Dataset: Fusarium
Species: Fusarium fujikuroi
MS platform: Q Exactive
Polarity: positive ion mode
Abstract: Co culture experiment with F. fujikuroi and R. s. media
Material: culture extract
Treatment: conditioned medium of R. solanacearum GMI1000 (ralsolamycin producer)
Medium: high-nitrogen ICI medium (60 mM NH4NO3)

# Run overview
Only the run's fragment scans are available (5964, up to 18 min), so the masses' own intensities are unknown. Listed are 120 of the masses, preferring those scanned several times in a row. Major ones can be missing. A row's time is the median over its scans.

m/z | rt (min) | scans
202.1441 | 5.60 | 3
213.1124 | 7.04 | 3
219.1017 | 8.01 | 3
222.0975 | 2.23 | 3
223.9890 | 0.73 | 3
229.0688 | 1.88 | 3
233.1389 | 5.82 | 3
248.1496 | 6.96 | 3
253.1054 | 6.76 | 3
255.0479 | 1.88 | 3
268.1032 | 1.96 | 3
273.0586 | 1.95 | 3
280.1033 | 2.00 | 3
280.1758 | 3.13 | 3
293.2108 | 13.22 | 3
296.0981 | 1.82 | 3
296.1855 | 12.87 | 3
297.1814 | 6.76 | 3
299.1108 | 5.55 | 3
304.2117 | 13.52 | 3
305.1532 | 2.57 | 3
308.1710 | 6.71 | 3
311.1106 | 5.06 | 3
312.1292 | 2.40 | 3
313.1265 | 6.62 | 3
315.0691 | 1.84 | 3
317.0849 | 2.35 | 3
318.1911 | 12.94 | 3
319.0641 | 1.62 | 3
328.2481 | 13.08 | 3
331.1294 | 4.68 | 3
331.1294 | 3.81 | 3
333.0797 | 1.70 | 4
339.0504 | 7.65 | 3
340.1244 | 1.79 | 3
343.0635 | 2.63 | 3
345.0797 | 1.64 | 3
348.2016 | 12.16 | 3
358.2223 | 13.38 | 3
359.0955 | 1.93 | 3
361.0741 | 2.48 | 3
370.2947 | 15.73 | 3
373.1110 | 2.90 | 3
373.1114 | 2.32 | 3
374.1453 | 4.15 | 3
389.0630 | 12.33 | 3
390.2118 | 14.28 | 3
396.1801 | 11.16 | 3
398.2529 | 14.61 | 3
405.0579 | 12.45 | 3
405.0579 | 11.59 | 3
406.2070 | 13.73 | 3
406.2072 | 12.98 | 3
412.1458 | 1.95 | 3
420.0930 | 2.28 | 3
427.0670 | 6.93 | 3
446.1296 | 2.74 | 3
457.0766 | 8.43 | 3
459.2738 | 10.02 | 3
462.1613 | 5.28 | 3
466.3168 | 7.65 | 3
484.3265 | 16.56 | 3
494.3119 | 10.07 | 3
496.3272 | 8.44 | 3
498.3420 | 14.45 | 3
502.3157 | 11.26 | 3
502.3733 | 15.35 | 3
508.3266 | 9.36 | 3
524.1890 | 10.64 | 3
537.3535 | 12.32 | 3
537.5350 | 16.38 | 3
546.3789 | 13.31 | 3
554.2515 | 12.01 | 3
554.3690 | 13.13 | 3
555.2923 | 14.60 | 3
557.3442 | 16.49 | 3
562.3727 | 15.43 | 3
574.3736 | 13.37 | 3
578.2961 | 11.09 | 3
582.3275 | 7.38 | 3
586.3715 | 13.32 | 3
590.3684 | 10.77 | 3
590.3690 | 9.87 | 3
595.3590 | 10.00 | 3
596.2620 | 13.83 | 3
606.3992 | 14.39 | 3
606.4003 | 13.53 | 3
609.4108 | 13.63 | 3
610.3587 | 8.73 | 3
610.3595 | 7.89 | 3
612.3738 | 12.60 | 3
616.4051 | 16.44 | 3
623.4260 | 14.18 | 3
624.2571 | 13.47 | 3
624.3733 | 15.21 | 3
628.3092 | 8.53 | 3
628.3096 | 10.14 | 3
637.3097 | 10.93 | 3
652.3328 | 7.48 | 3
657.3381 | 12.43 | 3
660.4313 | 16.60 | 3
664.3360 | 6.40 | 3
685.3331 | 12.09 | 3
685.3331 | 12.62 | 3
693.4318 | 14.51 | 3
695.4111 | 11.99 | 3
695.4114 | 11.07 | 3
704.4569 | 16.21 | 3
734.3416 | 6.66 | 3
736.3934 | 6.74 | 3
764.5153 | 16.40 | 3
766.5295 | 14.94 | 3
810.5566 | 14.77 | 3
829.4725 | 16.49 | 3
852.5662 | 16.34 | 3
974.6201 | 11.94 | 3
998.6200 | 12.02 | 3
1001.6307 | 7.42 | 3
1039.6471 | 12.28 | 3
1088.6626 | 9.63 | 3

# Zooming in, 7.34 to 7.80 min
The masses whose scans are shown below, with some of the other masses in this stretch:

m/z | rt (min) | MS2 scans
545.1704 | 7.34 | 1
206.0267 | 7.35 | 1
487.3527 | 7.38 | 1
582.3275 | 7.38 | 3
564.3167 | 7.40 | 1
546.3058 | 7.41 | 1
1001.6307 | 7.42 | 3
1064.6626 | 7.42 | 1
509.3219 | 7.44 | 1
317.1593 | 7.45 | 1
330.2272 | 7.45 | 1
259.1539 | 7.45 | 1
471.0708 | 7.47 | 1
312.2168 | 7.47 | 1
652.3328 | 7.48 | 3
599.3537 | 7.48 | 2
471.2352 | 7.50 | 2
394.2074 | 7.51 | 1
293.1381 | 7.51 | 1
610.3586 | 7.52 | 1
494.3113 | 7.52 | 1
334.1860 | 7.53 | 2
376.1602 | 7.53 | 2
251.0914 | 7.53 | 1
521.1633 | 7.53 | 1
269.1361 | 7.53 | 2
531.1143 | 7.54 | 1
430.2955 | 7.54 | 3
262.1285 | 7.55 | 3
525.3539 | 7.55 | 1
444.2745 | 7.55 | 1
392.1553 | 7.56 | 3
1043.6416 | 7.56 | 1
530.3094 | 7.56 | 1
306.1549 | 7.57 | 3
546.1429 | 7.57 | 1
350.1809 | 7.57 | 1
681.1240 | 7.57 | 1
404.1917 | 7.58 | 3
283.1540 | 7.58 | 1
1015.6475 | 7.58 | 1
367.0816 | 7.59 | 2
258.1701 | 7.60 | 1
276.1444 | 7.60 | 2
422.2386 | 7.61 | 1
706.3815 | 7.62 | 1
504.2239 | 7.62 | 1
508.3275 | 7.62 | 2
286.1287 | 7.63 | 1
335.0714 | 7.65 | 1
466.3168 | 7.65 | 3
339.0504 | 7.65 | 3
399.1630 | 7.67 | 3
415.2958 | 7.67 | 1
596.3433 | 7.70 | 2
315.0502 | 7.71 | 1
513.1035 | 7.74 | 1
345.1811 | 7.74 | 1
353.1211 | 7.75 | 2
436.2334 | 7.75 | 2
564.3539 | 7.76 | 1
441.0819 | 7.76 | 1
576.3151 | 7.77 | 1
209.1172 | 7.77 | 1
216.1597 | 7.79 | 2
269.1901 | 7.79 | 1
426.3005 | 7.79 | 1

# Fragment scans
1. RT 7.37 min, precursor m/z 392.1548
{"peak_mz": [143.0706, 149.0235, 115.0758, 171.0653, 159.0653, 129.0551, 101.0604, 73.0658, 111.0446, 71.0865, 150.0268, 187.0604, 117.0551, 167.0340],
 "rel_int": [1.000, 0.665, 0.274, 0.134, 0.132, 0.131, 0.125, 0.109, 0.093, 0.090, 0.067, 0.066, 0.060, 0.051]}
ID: Formula only (level 4): C16H22O10, [M+NH4]+.
Fragment ions:
187.0604: C8H11O5+
171.0653: C8H11O4+
167.0340: C8H7O4+
159.0653: C7H11O4+
149.0235: C8H5O3+
129.0551: C6H9O3+
117.0551: C5H9O3+
115.0758: C6H11O2+
111.0446: C6H7O2+
101.0604: C5H9O2+
73.0658: C4H9O+
71.0865: C5H11+

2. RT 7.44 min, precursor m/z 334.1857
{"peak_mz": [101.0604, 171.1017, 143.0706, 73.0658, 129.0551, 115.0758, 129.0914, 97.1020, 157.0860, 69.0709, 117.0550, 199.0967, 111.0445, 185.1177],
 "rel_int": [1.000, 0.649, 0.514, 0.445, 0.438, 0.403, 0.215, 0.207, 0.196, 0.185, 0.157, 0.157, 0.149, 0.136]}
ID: Best ion formula, uncertain: C15H28NO7+. A better scan would help confirm this. Estimated probability 0.70.
Fragment ions:
199.0967: C10H15O4+ (C5H13NO3 lost)
185.1177: C10H17O3+ (C5H11NO4 lost)
171.1017: C9H15O3+ (C6H13NO4 lost)
157.0860: C8H13O3+ (C7H15NO4 lost)
129.0914: C7H13O2+
129.0551: C6H9O3+
117.0550: C5H9O3+
115.0758: C6H11O2+
111.0445: C6H7O2+
101.0604: C5H9O2+
97.1020: C7H13+
73.0658: C4H9O+
69.0709: C5H9+

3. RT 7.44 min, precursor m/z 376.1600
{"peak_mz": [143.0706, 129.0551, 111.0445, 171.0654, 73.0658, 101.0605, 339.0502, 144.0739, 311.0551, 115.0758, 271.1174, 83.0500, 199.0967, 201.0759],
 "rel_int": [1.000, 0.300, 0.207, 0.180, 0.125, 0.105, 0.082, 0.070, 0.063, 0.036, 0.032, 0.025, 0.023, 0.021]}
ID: Ranked ion formulas (unconfirmed): C16H26NO9+, score 0.80. If right, neutral C16H22O9, [M+NH4]+. If C16H26NO9+: fragment formulas: 171.0654 C8H11O4+, 129.0551 C6H9O3+, 111.0445 C6H7O2+, 101.0605 C5H9O2+, 73.0658 C4H9O+.

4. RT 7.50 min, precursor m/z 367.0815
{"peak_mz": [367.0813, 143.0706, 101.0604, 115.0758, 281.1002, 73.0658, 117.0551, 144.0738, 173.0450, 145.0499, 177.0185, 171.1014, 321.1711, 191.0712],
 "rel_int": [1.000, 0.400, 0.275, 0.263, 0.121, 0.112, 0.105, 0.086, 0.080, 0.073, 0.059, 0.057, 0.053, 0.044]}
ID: By mass alone: 117.0551 C5H9O3+, 115.0758 C6H11O2+, 101.0604 C5H9O2+. Ranked ion formulas (unconfirmed): C20H15O7+, score 0.55.

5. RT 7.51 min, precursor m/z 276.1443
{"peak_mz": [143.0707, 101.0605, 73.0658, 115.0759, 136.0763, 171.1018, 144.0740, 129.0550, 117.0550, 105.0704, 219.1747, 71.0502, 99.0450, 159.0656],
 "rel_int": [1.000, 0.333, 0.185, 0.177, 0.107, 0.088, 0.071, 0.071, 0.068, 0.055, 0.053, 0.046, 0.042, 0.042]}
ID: Best ion formula, uncertain: C12H22NO6+. A better scan would help confirm this. Estimated probability 0.81.
Fragment ions:
171.1018: C9H15O3+ (C3H7NO3 lost)
159.0656: C7H11O4+ (C5H11NO2 lost)
136.0763: C8H10NO+
129.0550: C6H9O3+ (C6H13NO3 lost)
117.0550: C5H9O3+ (C7H13NO3 lost)
115.0759: C6H11O2+ (C6H11NO4 lost)
105.0704: C8H9+
101.0605: C5H9O2+ (C7H13NO4 lost)
99.0450: C5H7O2+ (C7H15NO4 lost)
73.0658: C4H9O+
71.0502: C4H7O+

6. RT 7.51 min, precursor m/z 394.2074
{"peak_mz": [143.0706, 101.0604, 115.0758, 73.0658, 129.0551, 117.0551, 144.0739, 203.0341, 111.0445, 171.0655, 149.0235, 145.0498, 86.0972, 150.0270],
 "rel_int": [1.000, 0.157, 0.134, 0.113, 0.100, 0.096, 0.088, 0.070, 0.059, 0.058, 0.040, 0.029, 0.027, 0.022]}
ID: Best ion formula, uncertain: C17H32NO9+. Estimated probability 0.64.
Fragment ions:
203.0341: C11H7O4+
171.0655: C8H11O4+
129.0551: C6H9O3+
117.0551: C5H9O3+
115.0758: C6H11O2+
111.0445: C6H7O2+
101.0604: C5H9O2+
73.0658: C4H9O+

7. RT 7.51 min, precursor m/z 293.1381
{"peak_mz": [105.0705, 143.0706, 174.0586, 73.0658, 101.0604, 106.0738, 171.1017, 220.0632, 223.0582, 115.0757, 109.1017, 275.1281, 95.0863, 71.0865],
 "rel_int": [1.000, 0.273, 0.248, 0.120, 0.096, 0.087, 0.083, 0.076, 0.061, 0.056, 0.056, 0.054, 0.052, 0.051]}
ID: Ion C16H21O5+, likely [M+H]+ of C16H20O5; structure open. Estimated probability 0.71.
Fragment ions:
275.1281: C16H19O4+ (H2O lost)
171.1017: C9H15O3+ (C7H6O2 lost)
115.0757: C6H11O2+ (C10H10O3 lost)
109.1017: C8H13+ (C8H8O5 lost)
105.0705: C8H9+ (C8H12O5 lost)
101.0604: C5H9O2+ (C11H12O3 lost)
95.0863: C7H11+ (C9H10O5 lost)
73.0658: C4H9O+
71.0865: C5H11+

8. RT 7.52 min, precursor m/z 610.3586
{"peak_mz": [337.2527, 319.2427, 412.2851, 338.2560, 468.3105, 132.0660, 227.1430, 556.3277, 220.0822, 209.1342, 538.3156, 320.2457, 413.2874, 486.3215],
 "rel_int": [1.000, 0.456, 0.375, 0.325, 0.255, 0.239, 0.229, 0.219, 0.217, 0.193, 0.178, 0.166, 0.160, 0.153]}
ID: Mass differences fit 3 H2O to 556.3277. By mass alone: 132.0660 C5H10NO3+.

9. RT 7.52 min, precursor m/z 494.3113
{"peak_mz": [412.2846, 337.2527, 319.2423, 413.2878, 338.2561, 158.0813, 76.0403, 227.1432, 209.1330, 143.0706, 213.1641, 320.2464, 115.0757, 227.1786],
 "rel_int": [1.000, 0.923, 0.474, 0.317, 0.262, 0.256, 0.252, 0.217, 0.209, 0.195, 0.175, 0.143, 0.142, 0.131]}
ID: Ion C27H44NO7+, likely [M+H]+ of C27H43NO7; structure open. Estimated probability 0.81.
Candidates for C27H43NO7 [M+H]+, with the chance of each:
CC(CCC(=O)NCC(=O)O)C1CCC2C3C(O)CC4CC(OC=O)CCC4(C)C3CC(O)C12C (in silico): 0.07
CC(CCC(=O)NCC(=O)O)C1CCC2C3C(OC=O)CC4CC(O)CCC4(C)C3CC(O)C12C (in silico): 0.03
something else: 0.90
Fragment ions:
412.2846: C26H38NO3+
337.2527: C24H33O+
319.2423: C24H31+
227.1432: C16H19O+
213.1641: C16H21+
209.1330: C16H17+
158.0813: C7H12NO3+
115.0757: C6H11O2+
76.0403: C2H6NO2+

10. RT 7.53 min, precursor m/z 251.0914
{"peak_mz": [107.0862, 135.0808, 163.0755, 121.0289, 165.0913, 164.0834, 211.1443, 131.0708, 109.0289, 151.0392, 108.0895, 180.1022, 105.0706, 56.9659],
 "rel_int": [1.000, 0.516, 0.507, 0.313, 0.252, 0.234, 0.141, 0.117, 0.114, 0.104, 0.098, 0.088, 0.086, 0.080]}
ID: Best ion formula, uncertain: C13H15O5+. Estimated probability 0.65.
Fragment ions:
165.0913: C10H13O2+ (C3H2O3 lost)
164.0834: C10H12O2+•
163.0755: C10H11O2+ (C3H4O3 lost)
151.0392: C8H7O3+ (C5H8O2 lost)
135.0808: C9H11O+ (C4H4O4 lost)
131.0708: C6H11O3+ (C7H4O2 lost)
121.0289: C7H5O2+ (C6H10O3 lost)
109.0289: C6H5O2+ (C7H10O3 lost)
107.0862: C8H11+ (C5H4O5 lost)
105.0706: C8H9+ (C5H6O5 lost)

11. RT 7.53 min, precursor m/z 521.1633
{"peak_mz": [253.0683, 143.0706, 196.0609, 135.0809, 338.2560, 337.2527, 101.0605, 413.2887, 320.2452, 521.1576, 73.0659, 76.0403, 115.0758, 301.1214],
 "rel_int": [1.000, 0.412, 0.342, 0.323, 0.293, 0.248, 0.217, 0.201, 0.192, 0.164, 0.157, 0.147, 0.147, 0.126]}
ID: Best ion formula, uncertain: C23H30NaO12+. Estimated probability 0.69.
Fragment ions:
253.0683: C10H14NaO6+
135.0809: C9H11O+
115.0758: C6H11O2+
101.0605: C5H9O2+
73.0659: C4H9O+

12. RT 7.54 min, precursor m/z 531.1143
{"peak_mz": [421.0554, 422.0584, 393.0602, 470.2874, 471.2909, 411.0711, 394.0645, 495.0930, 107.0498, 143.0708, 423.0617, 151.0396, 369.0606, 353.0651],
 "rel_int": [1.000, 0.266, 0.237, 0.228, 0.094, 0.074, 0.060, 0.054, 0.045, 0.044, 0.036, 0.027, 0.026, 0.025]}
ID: Unknown.

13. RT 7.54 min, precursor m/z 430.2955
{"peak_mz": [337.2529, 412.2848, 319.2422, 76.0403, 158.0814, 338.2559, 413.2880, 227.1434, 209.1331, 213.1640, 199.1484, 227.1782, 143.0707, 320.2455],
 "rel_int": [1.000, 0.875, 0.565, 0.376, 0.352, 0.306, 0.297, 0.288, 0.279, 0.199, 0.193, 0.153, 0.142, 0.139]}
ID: The ion is C26H40NO4+. Estimated probability 1.00.
Fragment ions:
412.2848: C26H38NO3+ (H2O lost)
337.2529: C24H33O+ (C2H7NO3 lost)
319.2422: C24H31+
227.1434: C16H19O+
213.1640: C16H21+
209.1331: C16H17+
199.1484: C15H19+
158.0814: C7H12NO3+
76.0403: C2H6NO2+

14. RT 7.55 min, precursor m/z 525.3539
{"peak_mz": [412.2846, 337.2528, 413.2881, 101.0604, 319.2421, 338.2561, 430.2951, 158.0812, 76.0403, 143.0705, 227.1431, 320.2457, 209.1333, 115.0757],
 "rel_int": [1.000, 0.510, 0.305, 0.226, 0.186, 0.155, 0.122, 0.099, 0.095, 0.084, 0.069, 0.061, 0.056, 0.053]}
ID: Ion C28H49N2O7+, likely [M+NH4]+ of C28H45NO7; structure open. Estimated probability 0.89.
Candidates for C28H45NO7 [M+NH4]+, with the chance of each:
CC(=O)OC1CCC2(C)C(C1)CC(O)C1C2CC(O)C2(C)C(C(C)CCC(=O)NCC(=O)O)CCC12 (in silico): 0.09
CC(=O)OC1CC2C(C(O)CC3CC(O)CCC32C)C2CCC(C(C)CCC(=O)NCC(=O)O)C12C (in silico): 0.04
CC(=O)OC1CC2CC(O)CCC2(C)C2CC(O)C3(C)C(C(C)CCC(=O)NCC(=O)O)CCC3C12 (in silico): 0.04
something else: 0.83
Fragment ions:
430.2951: C26H40NO4+
412.2846: C26H38NO3+
227.1431: C16H19O+
209.1333: C16H17+
158.0812: C7H12NO3+
115.0757: C6H11O2+
101.0604: C5H9O2+
76.0403: C2H6NO2+

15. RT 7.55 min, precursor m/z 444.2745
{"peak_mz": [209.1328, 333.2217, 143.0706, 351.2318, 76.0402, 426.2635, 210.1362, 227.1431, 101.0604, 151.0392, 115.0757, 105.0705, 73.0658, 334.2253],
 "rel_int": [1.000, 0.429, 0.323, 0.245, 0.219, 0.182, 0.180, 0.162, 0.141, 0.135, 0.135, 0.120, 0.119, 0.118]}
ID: Best ion formula, uncertain: C26H38NO5+. Estimated probability 0.77.
Fragment ions:
351.2318: C24H31O2+ (C2H7NO3 lost)
333.2217: C24H29O+
227.1431: C16H19O+
209.1328: C16H17+
151.0392: C8H7O3+
115.0757: C6H11O2+
105.0705: C8H9+
101.0604: C5H9O2+
76.0402: C2H6NO2+
73.0658: C4H9O+

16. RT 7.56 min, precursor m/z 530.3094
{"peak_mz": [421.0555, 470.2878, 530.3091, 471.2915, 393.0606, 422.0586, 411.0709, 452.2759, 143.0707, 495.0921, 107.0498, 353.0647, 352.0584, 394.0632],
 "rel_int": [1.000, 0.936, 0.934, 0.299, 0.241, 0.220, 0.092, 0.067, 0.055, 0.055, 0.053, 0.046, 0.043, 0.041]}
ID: Appears at about the same time as scan 14, and the two masses fit one molecule, C28H45NO7, as [M+NH4]+ there and [M+Na]+ here. The ion is then C28H45NNaO7+.

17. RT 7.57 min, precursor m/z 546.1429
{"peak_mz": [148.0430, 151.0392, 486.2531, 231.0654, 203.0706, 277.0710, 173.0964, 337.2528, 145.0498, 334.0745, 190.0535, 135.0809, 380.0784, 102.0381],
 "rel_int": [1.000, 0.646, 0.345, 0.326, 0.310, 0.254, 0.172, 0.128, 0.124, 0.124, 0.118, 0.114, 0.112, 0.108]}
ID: Best ion formula, uncertain: C26H28NO10S+. Estimated probability 0.61.
Fragment ions:
380.0784: C20H14NO7+ (C6H14O3S lost)
334.0745: C16H16NO5S+
277.0710: C14H13O6+
231.0654: C13H11O4+
203.0706: C12H11O3+
190.0535: C7H12NO3S+
173.0964: C12H13O+
151.0392: C8H7O3+
148.0430: C5H10NO2S+
145.0498: C6H9O4+
135.0809: C9H11O+
102.0381: C4H8NS+

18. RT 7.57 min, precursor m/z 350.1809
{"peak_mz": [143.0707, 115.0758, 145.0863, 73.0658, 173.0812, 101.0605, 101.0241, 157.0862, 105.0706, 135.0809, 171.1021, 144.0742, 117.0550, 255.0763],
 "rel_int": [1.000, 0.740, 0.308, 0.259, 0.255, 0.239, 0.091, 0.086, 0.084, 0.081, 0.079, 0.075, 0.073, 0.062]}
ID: Ion C15H28NO8+, likely [M+NH4]+ of C15H24O8; structure open. Estimated probability 0.85.
Fragment ions:
173.0812: C8H13O4+ (C7H15NO4 lost)
171.1021: C9H15O3+ (C6H13NO5 lost)
157.0862: C8H13O3+ (C7H15NO5 lost)
145.0863: C7H13O3+
135.0809: C9H11O+
117.0550: C5H9O3+
115.0758: C6H11O2+
105.0706: C8H9+
101.0605: C5H9O2+
101.0241: C4H5O3+
73.0658: C4H9O+

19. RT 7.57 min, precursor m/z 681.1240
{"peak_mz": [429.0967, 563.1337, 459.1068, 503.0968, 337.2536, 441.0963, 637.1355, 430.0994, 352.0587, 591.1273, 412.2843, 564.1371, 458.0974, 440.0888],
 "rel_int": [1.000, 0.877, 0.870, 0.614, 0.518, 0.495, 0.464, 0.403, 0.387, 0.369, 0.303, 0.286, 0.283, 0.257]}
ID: Mass differences fit CO2 to 637.1355.

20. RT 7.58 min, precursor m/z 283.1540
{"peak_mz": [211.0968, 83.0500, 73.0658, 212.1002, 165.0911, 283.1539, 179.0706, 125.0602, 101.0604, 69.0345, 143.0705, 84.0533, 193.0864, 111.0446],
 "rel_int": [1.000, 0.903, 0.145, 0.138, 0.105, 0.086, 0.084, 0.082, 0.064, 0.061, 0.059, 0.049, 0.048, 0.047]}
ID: Ion C15H23O5+, likely [M+H]+ of C15H22O5; structure open. Estimated probability 0.87.
Fragment ions:
283.1539: C15H23O5+ (precursor)
211.0968: C11H15O4+ (C4H8O lost)
193.0864: C11H13O3+ (C4H10O2 lost)
179.0706: C10H11O3+ (C5H12O2 lost)
165.0911: C10H13O2+ (C5H10O3 lost)
125.0602: C7H9O2+ (C8H14O3 lost)
111.0446: C6H7O2+ (C9H16O3 lost)
101.0604: C5H9O2+ (C10H14O3 lost)
83.0500: C5H7O+
73.0658: C4H9O+
69.0345: C4H5O+

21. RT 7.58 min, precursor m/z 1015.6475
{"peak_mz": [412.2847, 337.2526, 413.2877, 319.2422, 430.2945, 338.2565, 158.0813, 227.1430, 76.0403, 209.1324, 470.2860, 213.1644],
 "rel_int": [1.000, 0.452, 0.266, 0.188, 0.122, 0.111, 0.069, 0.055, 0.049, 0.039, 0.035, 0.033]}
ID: Elutes with scan 14, and the two masses fit one molecule, C28H45NO7, as [M+NH4]+ there and [2M+H]+ here. That would make the ion C56H91N2O14+.
Candidates for C28H45NO7 [2M+H]+, with the chance of each:
CC(=O)OC1CCC2(C)C(C1)CC(O)C1C2CC(O)C2(C)C(C(C)CCC(=O)NCC(=O)O)CCC12 (in silico): 0.07
CC(=O)OC1CC2CC(O)CCC2(C)C2CC(O)C3(C)C(C(C)CCC(=O)NCC(=O)O)CCC3C12 (in silico): 0.05
CC(=O)OC1CC2C(C(O)CC3CC(O)CCC32C)C2CCC(C(C)CCC(=O)NCC(=O)O)C12C (in silico): 0.03
something else: 0.85
Fragment ions:
412.2847: C26H38NO3+
337.2526: C24H33O+
319.2422: C24H31+
227.1430: C16H19O+
158.0813: C7H12NO3+
76.0403: C2H6NO2+

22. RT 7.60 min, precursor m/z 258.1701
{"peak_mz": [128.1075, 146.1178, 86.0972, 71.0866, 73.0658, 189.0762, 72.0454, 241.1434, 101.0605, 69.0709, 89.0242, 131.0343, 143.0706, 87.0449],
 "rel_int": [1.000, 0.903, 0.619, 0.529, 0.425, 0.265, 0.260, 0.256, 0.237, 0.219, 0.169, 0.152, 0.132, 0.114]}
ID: Best ion formula, uncertain: C13H24NO4+. The call may need more than this one scan. Estimated probability 0.58.
Fragment ions:
241.1434: C13H21O4+ (NH3 lost)
131.0343: C5H7O4+ (C8H17N lost)
101.0605: C5H9O2+ (C8H15NO2 lost)
89.0242: C3H5O3+ (C10H19NO lost)
87.0449: C4H7O2+ (C9H17NO2 lost)
73.0658: C4H9O+ (C9H15NO3 lost)
71.0866: C5H11+ (C8H13NO4 lost)
69.0709: C5H9+ (C8H15NO4 lost)

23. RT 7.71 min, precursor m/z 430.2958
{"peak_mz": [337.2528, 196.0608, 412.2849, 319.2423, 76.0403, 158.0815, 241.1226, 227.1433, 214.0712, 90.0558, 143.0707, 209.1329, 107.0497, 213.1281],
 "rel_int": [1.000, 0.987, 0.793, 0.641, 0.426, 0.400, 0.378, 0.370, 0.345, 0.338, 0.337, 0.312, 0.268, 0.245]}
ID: The ion is C26H40NO4+. Estimated probability 0.91.
Fragment ions:
412.2849: C26H38NO3+ (H2O lost)
337.2528: C24H33O+ (C2H7NO3 lost)
319.2423: C24H31+
241.1226: C16H17O2+ (C10H23NO2 lost)
227.1433: C16H19O+
213.1281: C15H17O+
209.1329: C16H17+
196.0608: C9H10NO4+
158.0815: C7H12NO3+
107.0497: C7H7O+
90.0558: C3H8NO2+
76.0403: C2H6NO2+

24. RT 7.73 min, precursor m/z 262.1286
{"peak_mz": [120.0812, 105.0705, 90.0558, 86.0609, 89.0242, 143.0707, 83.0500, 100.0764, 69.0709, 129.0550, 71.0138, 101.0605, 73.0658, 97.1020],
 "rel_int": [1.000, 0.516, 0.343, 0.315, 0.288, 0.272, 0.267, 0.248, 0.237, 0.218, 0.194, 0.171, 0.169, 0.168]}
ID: Mass differences fit C6H10O5 to 100.0764. Ranked ion formulas (unconfirmed): C11H20NO6+, score 0.71. If right, neutral C11H19NO6, [M+H]+. If C11H20NO6+: assigned product ions: 129.0550 C6H9O3+, 120.0812 C8H10N+, 105.0705 C8H9+, 101.0605 C5H9O2+, 100.0764 C5H10NO+, 97.1020 C7H13+, 90.0558 C3H8NO2+, 89.0242 C3H5O3+, 86.0609 C4H8NO+, 83.0500 C5H7O+, 73.0658 C4H9O+, 71.0138 C3H3O2+, 69.0709 C5H9+.

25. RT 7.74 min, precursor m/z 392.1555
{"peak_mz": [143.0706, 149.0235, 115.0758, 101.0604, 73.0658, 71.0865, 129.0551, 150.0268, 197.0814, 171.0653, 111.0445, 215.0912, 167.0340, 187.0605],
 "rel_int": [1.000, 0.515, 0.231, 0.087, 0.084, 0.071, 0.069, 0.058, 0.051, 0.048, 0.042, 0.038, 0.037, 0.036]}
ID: Ranked ion formulas (unconfirmed): C16H26NO10+, score 0.65. If right, neutral C16H22O10, [M+NH4]+. If C16H26NO10+: peaks explained: 197.0814 C10H13O4+, 171.0653 C8H11O4+, 149.0235 C8H5O3+, 129.0551 C6H9O3+, 115.0758 C6H11O2+, 111.0445 C6H7O2+, 101.0604 C5H9O2+, 73.0658 C4H9O+, 71.0865 C5H11+.

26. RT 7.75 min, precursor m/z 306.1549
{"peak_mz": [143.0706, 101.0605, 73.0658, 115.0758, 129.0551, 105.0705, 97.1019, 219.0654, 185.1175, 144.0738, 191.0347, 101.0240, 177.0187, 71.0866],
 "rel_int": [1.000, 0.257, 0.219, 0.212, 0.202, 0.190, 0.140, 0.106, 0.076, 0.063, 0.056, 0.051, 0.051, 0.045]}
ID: Best ion formula, uncertain: C13H24NO7+. Estimated probability 0.67.
Fragment ions:
185.1175: C10H17O3+ (C3H7NO4 lost)
129.0551: C6H9O3+ (C7H15NO4 lost)
115.0758: C6H11O2+ (C7H13NO5 lost)
105.0705: C8H9+
101.0605: C5H9O2+
101.0240: C4H5O3+
97.1019: C7H13+
73.0658: C4H9O+
71.0866: C5H11+

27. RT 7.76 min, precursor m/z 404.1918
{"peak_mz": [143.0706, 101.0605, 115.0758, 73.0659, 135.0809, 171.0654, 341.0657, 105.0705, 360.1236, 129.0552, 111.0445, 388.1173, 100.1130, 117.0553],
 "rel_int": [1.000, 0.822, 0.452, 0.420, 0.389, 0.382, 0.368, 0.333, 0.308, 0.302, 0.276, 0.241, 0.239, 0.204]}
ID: By mass alone: 135.0809 C9H11O+, 129.0552 C6H9O3+, 117.0553 C5H9O3+, 115.0758 C6H11O2+, 111.0445 C6H7O2+, 105.0705 C8H9+, 101.0605 C5H9O2+, 100.1130 C6H14N+. Ranked ion formulas (unconfirmed): C18H30NO9+, score 0.50.

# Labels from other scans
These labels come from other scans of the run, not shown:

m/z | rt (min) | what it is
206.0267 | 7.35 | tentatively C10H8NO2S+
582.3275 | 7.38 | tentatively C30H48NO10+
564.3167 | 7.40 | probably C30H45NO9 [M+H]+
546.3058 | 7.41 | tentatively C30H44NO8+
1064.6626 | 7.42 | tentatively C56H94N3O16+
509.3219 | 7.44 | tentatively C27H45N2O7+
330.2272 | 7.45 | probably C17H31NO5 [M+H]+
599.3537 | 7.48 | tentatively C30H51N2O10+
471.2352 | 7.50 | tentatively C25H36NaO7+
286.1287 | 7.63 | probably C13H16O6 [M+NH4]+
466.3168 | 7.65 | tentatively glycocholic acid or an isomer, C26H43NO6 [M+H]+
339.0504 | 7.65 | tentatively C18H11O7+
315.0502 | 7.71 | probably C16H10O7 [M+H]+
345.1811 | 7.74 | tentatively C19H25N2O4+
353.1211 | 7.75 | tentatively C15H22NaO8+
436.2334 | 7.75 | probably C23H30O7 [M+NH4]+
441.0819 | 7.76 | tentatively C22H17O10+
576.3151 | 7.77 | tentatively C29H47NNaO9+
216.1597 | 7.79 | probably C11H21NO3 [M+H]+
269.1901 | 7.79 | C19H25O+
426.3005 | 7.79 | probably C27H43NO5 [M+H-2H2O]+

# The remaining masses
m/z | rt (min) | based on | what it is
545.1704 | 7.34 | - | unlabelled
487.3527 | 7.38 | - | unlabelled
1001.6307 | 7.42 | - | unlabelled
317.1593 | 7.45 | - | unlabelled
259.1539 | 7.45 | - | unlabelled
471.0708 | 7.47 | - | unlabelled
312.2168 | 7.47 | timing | probably [M+H-H2O]+ of the molecule that gives 330.2272 (C17H31NO5)
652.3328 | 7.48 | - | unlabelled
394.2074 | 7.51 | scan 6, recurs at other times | tentatively C17H32NO9+ (perhaps background, or a peak's tail)
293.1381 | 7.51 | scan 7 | probably C16H20O5 [M+H]+
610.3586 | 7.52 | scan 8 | unlabelled
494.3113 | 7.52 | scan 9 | probably C27H43NO7 [M+H]+
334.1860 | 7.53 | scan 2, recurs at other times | tentatively C15H28NO7+ (perhaps background, or a peak's tail)
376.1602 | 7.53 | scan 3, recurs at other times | unlabelled (perhaps background, or a peak's tail)
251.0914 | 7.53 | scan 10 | tentatively C13H15O5+
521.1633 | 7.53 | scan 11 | tentatively C23H30NaO12+
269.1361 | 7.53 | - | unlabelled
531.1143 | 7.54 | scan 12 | unlabelled
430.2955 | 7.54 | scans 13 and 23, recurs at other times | C26H40NO4+ (perhaps background, or a peak's tail)
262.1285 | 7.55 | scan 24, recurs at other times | unlabelled (perhaps background, or a peak's tail)
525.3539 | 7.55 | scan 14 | probably C28H45NO7 [M+NH4]+
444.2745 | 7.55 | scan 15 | tentatively C26H38NO5+
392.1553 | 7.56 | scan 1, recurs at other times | probably C16H22O10 [M+NH4]+ (perhaps background, or a peak's tail)
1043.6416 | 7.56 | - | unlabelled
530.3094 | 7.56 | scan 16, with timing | probably [M+Na]+ of the molecule that gives 525.3539 (C28H45NO7)
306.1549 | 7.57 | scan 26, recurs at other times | tentatively C13H24NO7+ (perhaps background, or a peak's tail)
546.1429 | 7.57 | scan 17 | tentatively C26H28NO10S+
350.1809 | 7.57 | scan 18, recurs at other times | probably C15H24O8 [M+NH4]+ (perhaps background, or a peak's tail)
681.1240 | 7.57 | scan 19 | unlabelled
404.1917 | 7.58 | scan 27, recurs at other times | unlabelled (perhaps background, or a peak's tail)
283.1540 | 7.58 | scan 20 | probably C15H22O5 [M+H]+
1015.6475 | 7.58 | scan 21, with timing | probably [2M+H]+ of the molecule that gives 525.3539 (C28H45NO7)
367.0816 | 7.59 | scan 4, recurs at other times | unlabelled (perhaps background, or a peak's tail)
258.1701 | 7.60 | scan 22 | tentatively C13H24NO4+
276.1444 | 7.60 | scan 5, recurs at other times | tentatively C12H22NO6+ (perhaps background, or a peak's tail)
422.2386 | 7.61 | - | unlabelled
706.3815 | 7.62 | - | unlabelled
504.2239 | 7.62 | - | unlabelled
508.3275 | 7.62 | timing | probably [M+H]+ of the molecule that gives 525.3539 (C28H45NO7)
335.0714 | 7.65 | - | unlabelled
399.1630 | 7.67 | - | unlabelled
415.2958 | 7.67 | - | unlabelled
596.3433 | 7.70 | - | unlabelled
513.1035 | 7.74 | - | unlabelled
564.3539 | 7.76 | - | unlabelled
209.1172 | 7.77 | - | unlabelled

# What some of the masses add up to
- At 7.45 min, 2 masses probably come from one molecule, C17H31NO5: 330.2272 [M+H]+ and 312.2168 [M+H-H2O]+.
- At 7.55 min, 4 masses probably come from one molecule, C28H45NO7: 525.3539 [M+NH4]+, 508.3275 [M+H]+, 530.3094 [M+Na]+ and 1015.6475 [2M+H]+.